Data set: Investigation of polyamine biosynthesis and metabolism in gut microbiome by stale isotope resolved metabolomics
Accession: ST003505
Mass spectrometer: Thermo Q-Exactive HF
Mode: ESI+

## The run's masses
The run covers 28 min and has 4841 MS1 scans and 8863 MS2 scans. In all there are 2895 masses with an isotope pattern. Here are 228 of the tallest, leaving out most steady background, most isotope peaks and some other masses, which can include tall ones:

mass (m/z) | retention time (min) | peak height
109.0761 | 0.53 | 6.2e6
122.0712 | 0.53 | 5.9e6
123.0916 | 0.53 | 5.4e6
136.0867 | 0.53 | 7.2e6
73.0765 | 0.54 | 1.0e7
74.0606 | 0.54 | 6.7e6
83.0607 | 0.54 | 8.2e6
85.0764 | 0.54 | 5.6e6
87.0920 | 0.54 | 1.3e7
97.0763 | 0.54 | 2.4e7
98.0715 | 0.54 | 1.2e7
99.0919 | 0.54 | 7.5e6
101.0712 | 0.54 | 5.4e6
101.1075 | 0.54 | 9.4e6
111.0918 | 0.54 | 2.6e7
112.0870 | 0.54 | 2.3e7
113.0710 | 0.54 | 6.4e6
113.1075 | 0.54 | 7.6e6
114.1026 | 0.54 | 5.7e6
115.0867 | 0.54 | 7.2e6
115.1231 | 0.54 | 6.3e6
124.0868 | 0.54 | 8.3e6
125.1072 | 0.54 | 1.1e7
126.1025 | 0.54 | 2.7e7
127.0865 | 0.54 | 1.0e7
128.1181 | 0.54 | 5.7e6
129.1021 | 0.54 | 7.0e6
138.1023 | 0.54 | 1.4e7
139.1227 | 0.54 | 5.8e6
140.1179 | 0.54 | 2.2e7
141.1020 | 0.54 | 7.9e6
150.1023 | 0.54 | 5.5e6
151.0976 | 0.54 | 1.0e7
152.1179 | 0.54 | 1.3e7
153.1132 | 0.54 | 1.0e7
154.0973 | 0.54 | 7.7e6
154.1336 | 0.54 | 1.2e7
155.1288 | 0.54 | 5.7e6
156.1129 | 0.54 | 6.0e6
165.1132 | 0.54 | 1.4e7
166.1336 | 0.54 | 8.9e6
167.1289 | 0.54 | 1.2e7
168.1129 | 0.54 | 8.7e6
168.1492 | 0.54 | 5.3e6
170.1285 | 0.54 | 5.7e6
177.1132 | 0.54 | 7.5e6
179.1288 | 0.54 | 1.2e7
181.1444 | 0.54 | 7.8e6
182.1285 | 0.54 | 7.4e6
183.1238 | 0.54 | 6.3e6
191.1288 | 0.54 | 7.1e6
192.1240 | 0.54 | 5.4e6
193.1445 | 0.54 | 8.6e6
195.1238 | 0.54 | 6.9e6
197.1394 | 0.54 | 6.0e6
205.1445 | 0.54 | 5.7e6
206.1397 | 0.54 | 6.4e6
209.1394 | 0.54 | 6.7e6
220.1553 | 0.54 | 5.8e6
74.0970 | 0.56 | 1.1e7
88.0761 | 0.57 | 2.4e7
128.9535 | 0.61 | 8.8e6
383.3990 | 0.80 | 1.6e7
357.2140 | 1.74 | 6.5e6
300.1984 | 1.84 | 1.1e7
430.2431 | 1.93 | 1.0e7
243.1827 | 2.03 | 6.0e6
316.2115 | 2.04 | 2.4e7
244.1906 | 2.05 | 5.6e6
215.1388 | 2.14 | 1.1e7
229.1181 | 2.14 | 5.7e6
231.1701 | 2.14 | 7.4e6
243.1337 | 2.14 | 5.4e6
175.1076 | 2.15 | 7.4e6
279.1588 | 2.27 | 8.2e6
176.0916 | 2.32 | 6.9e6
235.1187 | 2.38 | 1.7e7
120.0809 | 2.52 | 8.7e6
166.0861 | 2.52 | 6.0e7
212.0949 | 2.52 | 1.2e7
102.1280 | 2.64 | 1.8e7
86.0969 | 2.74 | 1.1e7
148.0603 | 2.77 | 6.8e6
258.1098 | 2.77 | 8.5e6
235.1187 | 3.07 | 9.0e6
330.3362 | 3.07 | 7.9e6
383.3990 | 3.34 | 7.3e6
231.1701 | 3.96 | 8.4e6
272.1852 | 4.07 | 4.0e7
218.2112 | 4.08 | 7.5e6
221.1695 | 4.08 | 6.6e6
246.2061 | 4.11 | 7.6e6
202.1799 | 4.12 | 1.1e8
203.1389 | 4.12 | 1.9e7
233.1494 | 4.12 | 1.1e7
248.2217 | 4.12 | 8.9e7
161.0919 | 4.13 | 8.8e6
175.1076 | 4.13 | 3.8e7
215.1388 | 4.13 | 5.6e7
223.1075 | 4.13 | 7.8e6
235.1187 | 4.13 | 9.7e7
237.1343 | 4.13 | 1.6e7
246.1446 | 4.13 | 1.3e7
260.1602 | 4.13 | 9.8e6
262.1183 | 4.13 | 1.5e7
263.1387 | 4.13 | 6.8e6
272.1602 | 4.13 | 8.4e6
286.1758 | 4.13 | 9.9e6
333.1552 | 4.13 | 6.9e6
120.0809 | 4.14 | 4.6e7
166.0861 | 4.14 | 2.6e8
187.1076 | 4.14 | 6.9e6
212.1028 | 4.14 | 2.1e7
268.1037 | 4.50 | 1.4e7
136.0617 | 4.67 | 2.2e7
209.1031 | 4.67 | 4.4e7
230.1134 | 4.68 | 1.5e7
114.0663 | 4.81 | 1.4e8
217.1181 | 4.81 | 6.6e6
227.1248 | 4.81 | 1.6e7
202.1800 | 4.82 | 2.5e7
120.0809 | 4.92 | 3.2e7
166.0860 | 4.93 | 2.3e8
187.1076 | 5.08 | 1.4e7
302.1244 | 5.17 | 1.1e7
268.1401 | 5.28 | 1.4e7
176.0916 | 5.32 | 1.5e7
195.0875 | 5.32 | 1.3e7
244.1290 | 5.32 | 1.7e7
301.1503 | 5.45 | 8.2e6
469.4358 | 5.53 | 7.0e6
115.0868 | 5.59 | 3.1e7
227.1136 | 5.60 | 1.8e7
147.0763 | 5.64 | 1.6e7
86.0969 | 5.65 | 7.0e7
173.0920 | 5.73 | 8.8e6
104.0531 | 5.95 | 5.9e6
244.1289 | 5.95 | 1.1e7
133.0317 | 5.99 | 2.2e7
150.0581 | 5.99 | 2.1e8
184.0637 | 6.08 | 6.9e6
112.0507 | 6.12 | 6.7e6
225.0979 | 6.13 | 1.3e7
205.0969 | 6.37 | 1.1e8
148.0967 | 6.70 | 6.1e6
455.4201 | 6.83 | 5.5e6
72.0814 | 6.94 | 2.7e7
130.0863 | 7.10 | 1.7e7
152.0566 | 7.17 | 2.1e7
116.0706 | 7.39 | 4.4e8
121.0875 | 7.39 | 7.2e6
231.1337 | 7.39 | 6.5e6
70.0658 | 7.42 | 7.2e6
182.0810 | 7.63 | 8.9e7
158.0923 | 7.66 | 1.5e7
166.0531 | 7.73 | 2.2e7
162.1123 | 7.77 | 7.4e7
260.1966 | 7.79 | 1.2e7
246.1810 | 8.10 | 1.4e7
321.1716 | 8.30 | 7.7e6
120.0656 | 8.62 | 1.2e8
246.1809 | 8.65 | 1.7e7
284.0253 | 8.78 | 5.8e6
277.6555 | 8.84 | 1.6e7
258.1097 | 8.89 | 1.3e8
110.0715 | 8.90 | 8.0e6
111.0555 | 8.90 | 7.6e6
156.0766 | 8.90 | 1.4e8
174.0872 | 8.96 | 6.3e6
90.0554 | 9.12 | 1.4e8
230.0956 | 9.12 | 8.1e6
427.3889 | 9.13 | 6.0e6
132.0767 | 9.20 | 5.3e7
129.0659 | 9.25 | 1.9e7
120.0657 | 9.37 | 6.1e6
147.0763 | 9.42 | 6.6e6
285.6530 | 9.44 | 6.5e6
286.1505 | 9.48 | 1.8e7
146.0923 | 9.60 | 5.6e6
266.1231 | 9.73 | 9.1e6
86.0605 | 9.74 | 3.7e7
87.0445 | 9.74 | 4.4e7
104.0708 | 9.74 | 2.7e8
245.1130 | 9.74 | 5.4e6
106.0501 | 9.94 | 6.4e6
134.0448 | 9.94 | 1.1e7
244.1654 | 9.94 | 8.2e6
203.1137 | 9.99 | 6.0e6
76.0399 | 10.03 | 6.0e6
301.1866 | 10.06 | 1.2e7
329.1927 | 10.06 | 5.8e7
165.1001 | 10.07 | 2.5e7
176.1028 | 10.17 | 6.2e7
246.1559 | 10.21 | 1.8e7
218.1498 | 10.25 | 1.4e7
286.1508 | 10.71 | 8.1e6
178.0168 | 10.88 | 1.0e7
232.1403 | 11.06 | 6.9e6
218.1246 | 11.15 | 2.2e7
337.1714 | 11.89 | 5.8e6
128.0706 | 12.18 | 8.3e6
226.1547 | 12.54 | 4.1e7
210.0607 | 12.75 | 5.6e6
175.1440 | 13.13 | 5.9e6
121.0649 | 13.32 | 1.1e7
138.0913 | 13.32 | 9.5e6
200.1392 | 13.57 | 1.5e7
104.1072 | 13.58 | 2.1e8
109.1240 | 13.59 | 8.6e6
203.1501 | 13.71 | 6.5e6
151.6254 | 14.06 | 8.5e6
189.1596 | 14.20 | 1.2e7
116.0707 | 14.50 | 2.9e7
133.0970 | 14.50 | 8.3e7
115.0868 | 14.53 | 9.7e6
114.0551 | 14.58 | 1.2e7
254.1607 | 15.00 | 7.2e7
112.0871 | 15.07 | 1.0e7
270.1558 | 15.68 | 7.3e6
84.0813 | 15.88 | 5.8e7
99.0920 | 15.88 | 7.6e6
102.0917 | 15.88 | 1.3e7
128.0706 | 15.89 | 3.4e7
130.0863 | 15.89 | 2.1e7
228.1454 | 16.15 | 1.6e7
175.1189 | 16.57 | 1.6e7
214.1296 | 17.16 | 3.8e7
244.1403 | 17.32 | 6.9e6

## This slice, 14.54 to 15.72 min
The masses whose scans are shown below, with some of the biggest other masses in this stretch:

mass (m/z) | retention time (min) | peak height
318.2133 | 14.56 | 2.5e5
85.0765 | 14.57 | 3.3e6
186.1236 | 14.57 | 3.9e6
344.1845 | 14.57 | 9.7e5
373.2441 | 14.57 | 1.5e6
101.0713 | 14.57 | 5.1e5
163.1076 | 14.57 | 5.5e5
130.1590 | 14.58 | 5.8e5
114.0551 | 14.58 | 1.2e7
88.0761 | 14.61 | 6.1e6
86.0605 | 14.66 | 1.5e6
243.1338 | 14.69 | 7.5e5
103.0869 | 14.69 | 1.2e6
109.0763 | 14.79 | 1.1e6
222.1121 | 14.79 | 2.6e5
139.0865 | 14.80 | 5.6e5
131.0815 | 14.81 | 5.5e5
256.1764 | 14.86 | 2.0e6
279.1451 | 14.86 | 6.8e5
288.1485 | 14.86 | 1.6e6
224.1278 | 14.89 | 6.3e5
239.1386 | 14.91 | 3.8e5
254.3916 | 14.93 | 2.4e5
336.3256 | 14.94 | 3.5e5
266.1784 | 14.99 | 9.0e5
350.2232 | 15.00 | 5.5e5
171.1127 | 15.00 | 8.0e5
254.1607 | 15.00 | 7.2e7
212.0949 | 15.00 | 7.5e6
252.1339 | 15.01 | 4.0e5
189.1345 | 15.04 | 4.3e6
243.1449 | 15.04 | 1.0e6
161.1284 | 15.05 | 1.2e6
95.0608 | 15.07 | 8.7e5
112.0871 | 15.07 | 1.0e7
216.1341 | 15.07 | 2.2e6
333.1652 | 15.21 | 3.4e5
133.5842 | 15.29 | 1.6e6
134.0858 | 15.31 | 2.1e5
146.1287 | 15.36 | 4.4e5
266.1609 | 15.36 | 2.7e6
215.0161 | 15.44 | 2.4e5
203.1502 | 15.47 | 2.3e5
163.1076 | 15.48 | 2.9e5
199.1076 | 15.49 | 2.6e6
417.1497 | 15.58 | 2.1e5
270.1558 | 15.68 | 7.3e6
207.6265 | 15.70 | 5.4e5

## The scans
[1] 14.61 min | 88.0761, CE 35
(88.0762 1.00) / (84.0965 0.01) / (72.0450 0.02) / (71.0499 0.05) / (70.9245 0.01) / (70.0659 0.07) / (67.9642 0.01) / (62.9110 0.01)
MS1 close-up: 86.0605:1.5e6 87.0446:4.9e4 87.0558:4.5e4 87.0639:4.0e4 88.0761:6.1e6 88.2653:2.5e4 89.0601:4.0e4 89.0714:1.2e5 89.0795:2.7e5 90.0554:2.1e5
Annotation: Ion C4H10NO+, likely [M+H]+ of C4H9NO; structure open.
Fragment ions: m/z 88.0762 precursor; m/z 72.0450 C3H6NO+; m/z 71.0499 C4H7O+; m/z 70.0659 C4H8N+

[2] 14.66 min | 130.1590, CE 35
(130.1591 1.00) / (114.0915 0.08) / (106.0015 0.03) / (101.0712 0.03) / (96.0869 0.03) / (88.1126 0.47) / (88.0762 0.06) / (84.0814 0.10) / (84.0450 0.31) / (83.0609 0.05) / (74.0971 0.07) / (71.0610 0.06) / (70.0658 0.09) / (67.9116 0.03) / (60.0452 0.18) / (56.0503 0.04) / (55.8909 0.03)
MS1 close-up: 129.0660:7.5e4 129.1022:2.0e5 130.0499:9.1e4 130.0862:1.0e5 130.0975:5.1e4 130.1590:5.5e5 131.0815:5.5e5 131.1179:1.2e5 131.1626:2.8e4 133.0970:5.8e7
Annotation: The ion is C8H20N+.

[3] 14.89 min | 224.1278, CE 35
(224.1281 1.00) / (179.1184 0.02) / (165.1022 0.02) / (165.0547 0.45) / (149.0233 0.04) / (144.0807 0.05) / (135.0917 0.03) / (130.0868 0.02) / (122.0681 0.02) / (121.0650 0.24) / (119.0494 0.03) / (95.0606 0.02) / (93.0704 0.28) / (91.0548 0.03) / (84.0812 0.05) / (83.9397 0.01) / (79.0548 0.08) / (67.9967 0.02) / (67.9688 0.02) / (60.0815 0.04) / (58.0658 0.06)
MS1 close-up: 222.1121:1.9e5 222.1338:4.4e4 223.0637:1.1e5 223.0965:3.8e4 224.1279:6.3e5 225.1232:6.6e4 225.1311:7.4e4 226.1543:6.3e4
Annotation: The ion is C12H18NO3+.
Fragment ions: m/z 224.1281 precursor; m/z 165.0547 C9H9O3+; m/z 144.0807 C10H10N+; m/z 130.0868 C6H12NO2+; m/z 121.0650 C8H9O+; m/z 119.0494 C8H7O+; m/z 93.0704 C7H9+; m/z 91.0548 C7H7+; m/z 84.0812 C5H10N+; m/z 79.0548 C6H7+; m/z 60.0815 C3H10N+; m/z 58.0658 C3H8N+
Structure candidates for C12H18NO3 [M]+, most likely first: 10% tyrosine betaine, C[N+](C)(C)C(Cc1ccc(O)cc1)C(=O)O; 5% C[N+](C)(C)CC(OC(=O)O)c1ccccc1 (in silico); 85% not listed

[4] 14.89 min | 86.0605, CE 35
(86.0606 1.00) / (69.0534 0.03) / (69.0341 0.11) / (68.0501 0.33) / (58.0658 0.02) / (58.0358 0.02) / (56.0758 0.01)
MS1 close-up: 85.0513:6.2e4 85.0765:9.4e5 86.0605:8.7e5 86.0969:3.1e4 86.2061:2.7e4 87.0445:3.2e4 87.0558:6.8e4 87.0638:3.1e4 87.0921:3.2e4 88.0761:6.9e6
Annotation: The ion is C4H8NO+.
Fragment ions: m/z 86.0606 precursor; m/z 69.0341 C4H5O+; m/z 68.0501 C4H6N+; m/z 58.0658 C3H8N+
Structure candidates, most likely first: 14% gamma-Aminobutyric acid, NCCCC(=O)O as [M+H-H2O]+; 4% 2-Pyrrolidinone, OC1=NCCC1 as [M+H]+; 82% not listed

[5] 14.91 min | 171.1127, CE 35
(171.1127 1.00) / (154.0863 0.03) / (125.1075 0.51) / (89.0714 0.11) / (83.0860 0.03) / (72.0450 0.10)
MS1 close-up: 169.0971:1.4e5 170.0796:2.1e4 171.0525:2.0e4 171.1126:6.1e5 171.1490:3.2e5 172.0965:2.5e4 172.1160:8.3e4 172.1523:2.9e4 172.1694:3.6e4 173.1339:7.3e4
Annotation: Ion C8H15N2O2+, likely [M+H]+ of C8H14N2O2; structure open.
Fragment ions: m/z 171.1127 precursor; m/z 154.0863 C8H12NO2+; m/z 125.1075 C7H13N2+; m/z 89.0714 C3H9N2O+; m/z 83.0860 C6H11+; m/z 72.0450 C3H6NO+

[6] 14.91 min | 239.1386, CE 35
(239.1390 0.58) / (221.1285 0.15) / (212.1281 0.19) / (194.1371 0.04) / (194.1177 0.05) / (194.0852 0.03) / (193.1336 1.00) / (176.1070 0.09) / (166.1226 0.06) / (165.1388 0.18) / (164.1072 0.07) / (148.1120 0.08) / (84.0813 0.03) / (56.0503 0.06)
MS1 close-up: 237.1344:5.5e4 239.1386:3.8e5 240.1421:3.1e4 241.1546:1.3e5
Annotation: The ion is C12H19N2O3+.
Fragment ions: m/z 239.1390 precursor; m/z 221.1285 C12H17N2O2+; m/z 212.1281 C11H18NO3+; m/z 194.1177 C11H16NO2+; m/z 193.1336 C11H17N2O+; m/z 176.1070 C11H14NO+; m/z 166.1226 C10H16NO+; m/z 165.1388 C10H17N2+; m/z 164.1072 C10H14NO+; m/z 148.1120 C10H14N+; m/z 56.0503 C3H6N+
Structure candidates for C12H18N2O3 [M+H]+, most likely first: 4% O=C(O)C1C2CNCC(C2)C2CCCC(=O)N21; 4% 2-amino-6-(2-formyl-5-methylpyrrol-1-yl)hexanoic acid, Cc1ccc(C=O)n1CCCCC(N)C(=O)O (in silico); 3% O=C(O)C1CC2(CN1)CC1(CCCC1)NC2=O; 89% not listed

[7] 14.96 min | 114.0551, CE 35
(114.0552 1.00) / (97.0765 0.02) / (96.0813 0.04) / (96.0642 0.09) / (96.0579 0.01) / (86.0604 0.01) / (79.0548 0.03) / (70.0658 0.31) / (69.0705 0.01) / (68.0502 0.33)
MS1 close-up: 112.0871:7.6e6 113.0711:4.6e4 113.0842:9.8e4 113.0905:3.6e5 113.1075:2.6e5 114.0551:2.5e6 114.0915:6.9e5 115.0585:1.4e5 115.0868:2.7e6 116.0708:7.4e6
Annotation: Ion C5H8NO2+, likely [M+H]+ of C5H7NO2; structure open.
Fragment ions: m/z 114.0552 precursor; m/z 70.0658 C4H8N+; m/z 68.0502 C4H6N+
Structure candidates for C5H7NO2 [M+H]+, most likely first: 43% 3,4-Dihydro-2H-pyrrole-5-carboxylic acid, O=C(O)C1=NCCC1; 57% not listed

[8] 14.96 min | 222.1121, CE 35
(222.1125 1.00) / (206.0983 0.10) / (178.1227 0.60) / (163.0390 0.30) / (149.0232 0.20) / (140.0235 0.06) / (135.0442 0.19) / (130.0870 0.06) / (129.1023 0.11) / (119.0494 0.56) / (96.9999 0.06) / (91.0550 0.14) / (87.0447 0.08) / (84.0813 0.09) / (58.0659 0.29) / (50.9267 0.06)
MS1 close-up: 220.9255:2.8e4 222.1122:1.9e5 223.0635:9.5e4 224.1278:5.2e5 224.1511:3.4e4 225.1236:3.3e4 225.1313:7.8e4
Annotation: The ion is C12H16NO3+.
Fragment ions: m/z 222.1125 precursor; m/z 178.1227 C11H16NO+; m/z 163.0390 C9H7O3+; m/z 149.0232 C8H5O3+; m/z 135.0442 C8H7O2+; m/z 130.0870 C6H12NO2+; m/z 119.0494 C8H7O+; m/z 91.0550 C7H7+; m/z 87.0447 C4H7O2+; m/z 84.0813 C5H10N+; m/z 58.0659 C3H8N+
Structure candidates for C12H16NO3 [M]+, most likely first: 9% C[N+](C)(C)CC(=O)c1ccc(C(=O)O)cc1 (in silico); 7% C[N+](C)(C)C(C(=O)O)C(=O)c1ccccc1 (in silico); 84% not listed

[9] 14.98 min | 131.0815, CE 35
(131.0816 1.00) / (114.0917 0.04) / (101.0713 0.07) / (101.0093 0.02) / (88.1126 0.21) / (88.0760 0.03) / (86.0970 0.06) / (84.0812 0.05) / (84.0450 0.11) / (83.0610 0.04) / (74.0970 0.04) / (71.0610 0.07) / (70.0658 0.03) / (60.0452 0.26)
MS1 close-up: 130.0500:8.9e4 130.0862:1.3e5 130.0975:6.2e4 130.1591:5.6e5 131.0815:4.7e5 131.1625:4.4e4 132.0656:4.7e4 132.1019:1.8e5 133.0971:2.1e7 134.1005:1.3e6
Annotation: The ion is C5H11N2O2+.
Fragment ions: m/z 131.0816 precursor; m/z 101.0713 C4H9N2O+; m/z 88.0760 C4H10NO+; m/z 84.0450 C4H6NO+; m/z 83.0610 C4H7N2+; m/z 71.0610 C3H7N2+; m/z 70.0658 C4H8N+; m/z 60.0452 C2H6NO+

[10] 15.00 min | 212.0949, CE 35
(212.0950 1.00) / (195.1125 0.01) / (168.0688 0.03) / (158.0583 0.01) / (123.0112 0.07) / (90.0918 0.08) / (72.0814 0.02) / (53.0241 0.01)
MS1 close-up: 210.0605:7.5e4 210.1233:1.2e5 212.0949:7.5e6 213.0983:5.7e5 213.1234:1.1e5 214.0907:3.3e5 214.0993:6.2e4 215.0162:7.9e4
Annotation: The ion is C7H18NO4S+.
Fragment ions: m/z 212.0950 precursor; m/z 168.0688 C5H14NO3S+; m/z 123.0112 C3H7O3S+; m/z 90.0918 C4H12NO+; m/z 72.0814 C4H10N+

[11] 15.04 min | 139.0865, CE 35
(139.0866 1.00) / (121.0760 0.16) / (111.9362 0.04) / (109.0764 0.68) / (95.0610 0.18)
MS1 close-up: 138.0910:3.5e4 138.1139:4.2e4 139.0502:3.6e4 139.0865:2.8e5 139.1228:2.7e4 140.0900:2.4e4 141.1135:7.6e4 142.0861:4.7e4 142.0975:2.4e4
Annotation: The ion is C7H11N2O+.
Fragment ions: m/z 139.0866 precursor; m/z 121.0760 C7H9N2+; m/z 109.0764 C6H9N2+; m/z 95.0610 C5H7N2+

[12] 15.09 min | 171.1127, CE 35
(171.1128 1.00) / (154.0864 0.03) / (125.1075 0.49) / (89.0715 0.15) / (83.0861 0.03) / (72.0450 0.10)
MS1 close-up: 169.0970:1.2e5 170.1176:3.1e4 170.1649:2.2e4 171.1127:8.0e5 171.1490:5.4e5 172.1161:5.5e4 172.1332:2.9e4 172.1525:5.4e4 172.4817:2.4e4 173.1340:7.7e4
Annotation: Ion C8H15N2O2+, likely [M+H]+ of C8H14N2O2; structure open.
Fragment ions: m/z 171.1128 precursor; m/z 154.0864 C8H12NO2+; m/z 125.1075 C7H13N2+; m/z 89.0715 C3H9N2O+; m/z 83.0861 C6H11+; m/z 72.0450 C3H6NO+

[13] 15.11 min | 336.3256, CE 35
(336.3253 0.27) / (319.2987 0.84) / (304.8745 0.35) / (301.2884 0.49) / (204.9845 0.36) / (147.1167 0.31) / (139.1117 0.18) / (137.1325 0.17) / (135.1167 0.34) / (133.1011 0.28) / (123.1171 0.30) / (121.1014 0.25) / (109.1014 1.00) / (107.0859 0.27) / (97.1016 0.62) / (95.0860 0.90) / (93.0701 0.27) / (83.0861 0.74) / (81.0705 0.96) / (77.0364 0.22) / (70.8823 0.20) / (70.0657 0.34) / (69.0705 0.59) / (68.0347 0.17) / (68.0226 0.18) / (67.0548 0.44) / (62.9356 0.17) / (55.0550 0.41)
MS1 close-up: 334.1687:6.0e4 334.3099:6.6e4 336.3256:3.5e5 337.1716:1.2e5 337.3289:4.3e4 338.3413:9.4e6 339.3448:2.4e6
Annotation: The ion is C22H42NO+.
Fragment ions: m/z 336.3253 precursor; m/z 147.1167 C11H15+; m/z 139.1117 C9H15O+; m/z 137.1325 C10H17+; m/z 135.1167 C10H15+; m/z 133.1011 C10H13+; m/z 123.1171 C9H15+; m/z 121.1014 C9H13+; m/z 109.1014 C8H13+; m/z 107.0859 C8H11+; m/z 97.1016 C7H13+; m/z 95.0860 C7H11+; m/z 93.0701 C7H9+; m/z 83.0861 C6H11+; m/z 81.0705 C6H9+; m/z 70.0657 C4H8N+; m/z 69.0705 C5H9+; m/z 67.0548 C5H7+; m/z 55.0550 C4H7+

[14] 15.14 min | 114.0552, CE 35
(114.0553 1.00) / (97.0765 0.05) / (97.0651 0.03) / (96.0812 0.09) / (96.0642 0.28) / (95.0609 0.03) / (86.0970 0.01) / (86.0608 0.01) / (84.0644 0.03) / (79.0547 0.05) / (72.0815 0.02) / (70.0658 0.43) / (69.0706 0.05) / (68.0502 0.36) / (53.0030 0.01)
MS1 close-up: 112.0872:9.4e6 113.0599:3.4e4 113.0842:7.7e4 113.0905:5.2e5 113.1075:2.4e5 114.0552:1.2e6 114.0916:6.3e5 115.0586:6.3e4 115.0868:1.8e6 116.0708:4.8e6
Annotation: Ion C5H8NO2+, likely [M+H]+ of C5H7NO2; structure open.
Fragment ions: m/z 114.0553 precursor; m/z 70.0658 C4H8N+; m/z 68.0502 C4H6N+
Structure candidates for C5H7NO2 [M+H]+, most likely first: 43% 3,4-Dihydro-2H-pyrrole-5-carboxylic acid, O=C(O)C1=NCCC1; 57% not listed

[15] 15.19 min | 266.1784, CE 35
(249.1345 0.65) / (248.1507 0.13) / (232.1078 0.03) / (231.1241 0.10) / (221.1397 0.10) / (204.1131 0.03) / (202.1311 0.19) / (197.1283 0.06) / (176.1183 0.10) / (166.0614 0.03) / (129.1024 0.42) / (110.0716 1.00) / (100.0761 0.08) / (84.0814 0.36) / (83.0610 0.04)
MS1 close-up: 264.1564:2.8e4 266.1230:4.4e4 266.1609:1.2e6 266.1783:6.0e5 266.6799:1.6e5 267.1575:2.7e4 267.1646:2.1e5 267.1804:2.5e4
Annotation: Unknown. The spectrum may be mixed.

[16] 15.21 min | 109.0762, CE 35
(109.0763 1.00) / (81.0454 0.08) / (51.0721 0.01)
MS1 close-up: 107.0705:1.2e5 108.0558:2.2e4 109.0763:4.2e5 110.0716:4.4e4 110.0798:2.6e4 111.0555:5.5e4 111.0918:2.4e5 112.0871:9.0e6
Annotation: Appears at about the same time as scan 11, which has this ion among its fragments, so it may be a piece formed before the scan. Going by this scan only: The ion is C6H9N2+. A better scan would help confirm this.
Fragment ions: m/z 109.0763 precursor; m/z 81.0454 C4H5N2+
Structure candidates for C6H8N2 [M+H]+, most likely first: 42% 2-Ethylpyrazine, CCc1cnccn1; 3% 2-(isocyanomethyl)butanenitrile, [C-]#[N+]CC(C#N)CC; 3% 6-ethyl-2,5-diazabicyclo[2.1.1]hexa-1,3-diene, CCC1c2cnc1[nH]2; 52% not listed

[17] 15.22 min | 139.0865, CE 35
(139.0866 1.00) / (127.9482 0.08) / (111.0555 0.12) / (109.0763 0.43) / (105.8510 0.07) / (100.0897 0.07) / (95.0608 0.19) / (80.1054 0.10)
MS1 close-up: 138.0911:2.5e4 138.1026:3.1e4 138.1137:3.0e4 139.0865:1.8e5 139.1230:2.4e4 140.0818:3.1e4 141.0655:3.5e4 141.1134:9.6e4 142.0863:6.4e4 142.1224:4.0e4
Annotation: The ion is C7H11N2O+.
Fragment ions: m/z 139.0866 precursor; m/z 111.0555 C5H7N2O+; m/z 109.0763 C6H9N2+; m/z 95.0608 C5H7N2+

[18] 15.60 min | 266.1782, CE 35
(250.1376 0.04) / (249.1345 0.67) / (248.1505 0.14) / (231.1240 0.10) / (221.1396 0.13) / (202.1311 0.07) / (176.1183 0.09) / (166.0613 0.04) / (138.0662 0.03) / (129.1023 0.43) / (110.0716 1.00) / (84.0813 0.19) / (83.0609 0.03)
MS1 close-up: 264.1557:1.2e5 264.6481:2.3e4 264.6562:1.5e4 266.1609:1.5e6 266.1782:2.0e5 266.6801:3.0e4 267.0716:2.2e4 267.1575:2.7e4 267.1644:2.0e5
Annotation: Not annotated. The spectrum may be mixed.

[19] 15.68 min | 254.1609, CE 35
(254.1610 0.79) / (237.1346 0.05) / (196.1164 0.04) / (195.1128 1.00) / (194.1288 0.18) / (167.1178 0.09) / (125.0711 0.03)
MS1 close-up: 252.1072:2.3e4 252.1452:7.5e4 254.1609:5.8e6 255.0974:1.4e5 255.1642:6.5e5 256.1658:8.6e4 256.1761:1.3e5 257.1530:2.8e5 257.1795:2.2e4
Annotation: [M+H]+ of C11H19N5O2; a weak lead is Verpacamide A, NC(N)=NCCCC1NC(=O)C2CCCN2C1=O or something close to it.
Fragment ions: m/z 254.1610 precursor; m/z 237.1346 C11H17N4O2+; m/z 195.1128 C10H15N2O2+; m/z 194.1288 C10H16N3O+; m/z 167.1178 C9H15N2O+

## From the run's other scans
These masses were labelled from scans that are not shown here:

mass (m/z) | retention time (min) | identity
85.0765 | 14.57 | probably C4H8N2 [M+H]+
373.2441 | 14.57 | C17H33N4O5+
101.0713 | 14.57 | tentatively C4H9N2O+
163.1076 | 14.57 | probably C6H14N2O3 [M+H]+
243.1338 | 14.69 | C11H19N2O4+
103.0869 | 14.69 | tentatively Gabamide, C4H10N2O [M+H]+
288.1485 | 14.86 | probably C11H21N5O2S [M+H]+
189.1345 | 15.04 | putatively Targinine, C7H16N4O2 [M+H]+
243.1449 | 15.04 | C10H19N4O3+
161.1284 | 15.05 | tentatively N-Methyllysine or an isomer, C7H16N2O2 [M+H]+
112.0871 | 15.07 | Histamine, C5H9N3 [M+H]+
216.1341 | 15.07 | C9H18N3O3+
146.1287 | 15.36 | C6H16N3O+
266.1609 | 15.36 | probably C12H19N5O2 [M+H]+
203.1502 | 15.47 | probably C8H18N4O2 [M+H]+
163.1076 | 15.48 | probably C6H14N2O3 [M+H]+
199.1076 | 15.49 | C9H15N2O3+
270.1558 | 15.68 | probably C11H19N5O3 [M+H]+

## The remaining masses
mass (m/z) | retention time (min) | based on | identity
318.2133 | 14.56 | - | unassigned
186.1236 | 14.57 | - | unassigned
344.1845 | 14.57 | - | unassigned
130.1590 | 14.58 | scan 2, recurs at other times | probably C8H20N+ (perhaps background, or a peak's tail)
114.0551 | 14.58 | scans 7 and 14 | probably C5H7NO2 [M+H]+
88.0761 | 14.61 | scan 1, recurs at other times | probably C4H9NO [M+H]+ (perhaps background, or a peak's tail)
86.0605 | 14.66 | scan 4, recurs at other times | C4H8NO+ (perhaps background, or a peak's tail)
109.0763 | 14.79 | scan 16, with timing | C6H9N2+, probably an in-source fragment of the molecule that gives 139.0865 (C7H11N2O+)
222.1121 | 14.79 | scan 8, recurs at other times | C12H16NO3+ (perhaps background, or a peak's tail)
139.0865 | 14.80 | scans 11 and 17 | C7H11N2O+
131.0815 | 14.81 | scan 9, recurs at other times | C5H11N2O2+ (perhaps background, or a peak's tail)
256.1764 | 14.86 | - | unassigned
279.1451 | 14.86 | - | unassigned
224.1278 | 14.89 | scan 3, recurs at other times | C12H18NO3+ (perhaps background, or a peak's tail)
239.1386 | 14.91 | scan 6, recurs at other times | C12H19N2O3+ (perhaps background, or a peak's tail)
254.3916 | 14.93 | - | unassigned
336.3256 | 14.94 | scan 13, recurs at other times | C22H42NO+ (perhaps background, or a peak's tail)
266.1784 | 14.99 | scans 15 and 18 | unassigned
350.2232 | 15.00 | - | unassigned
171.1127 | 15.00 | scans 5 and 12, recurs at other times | probably C8H14N2O2 [M+H]+ (perhaps background, or a peak's tail)
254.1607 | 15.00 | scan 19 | tentatively Verpacamide A or an isomer, C11H19N5O2 [M+H]+
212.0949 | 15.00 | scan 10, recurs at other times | C7H18NO4S+ (perhaps background, or a peak's tail)
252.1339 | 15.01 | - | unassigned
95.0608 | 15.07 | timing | probably [M+H-NH3]+ of the molecule that gives 112.0871 (Histamine)
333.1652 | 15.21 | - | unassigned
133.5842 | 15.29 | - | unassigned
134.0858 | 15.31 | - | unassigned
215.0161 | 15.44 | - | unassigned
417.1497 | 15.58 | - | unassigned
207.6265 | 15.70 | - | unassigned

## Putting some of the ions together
- At 15.07 min, 2 masses probably come from one molecule, Histamine (C5H9N3): 112.0871 [M+H]+ and 95.0608 [M+H-NH3]+.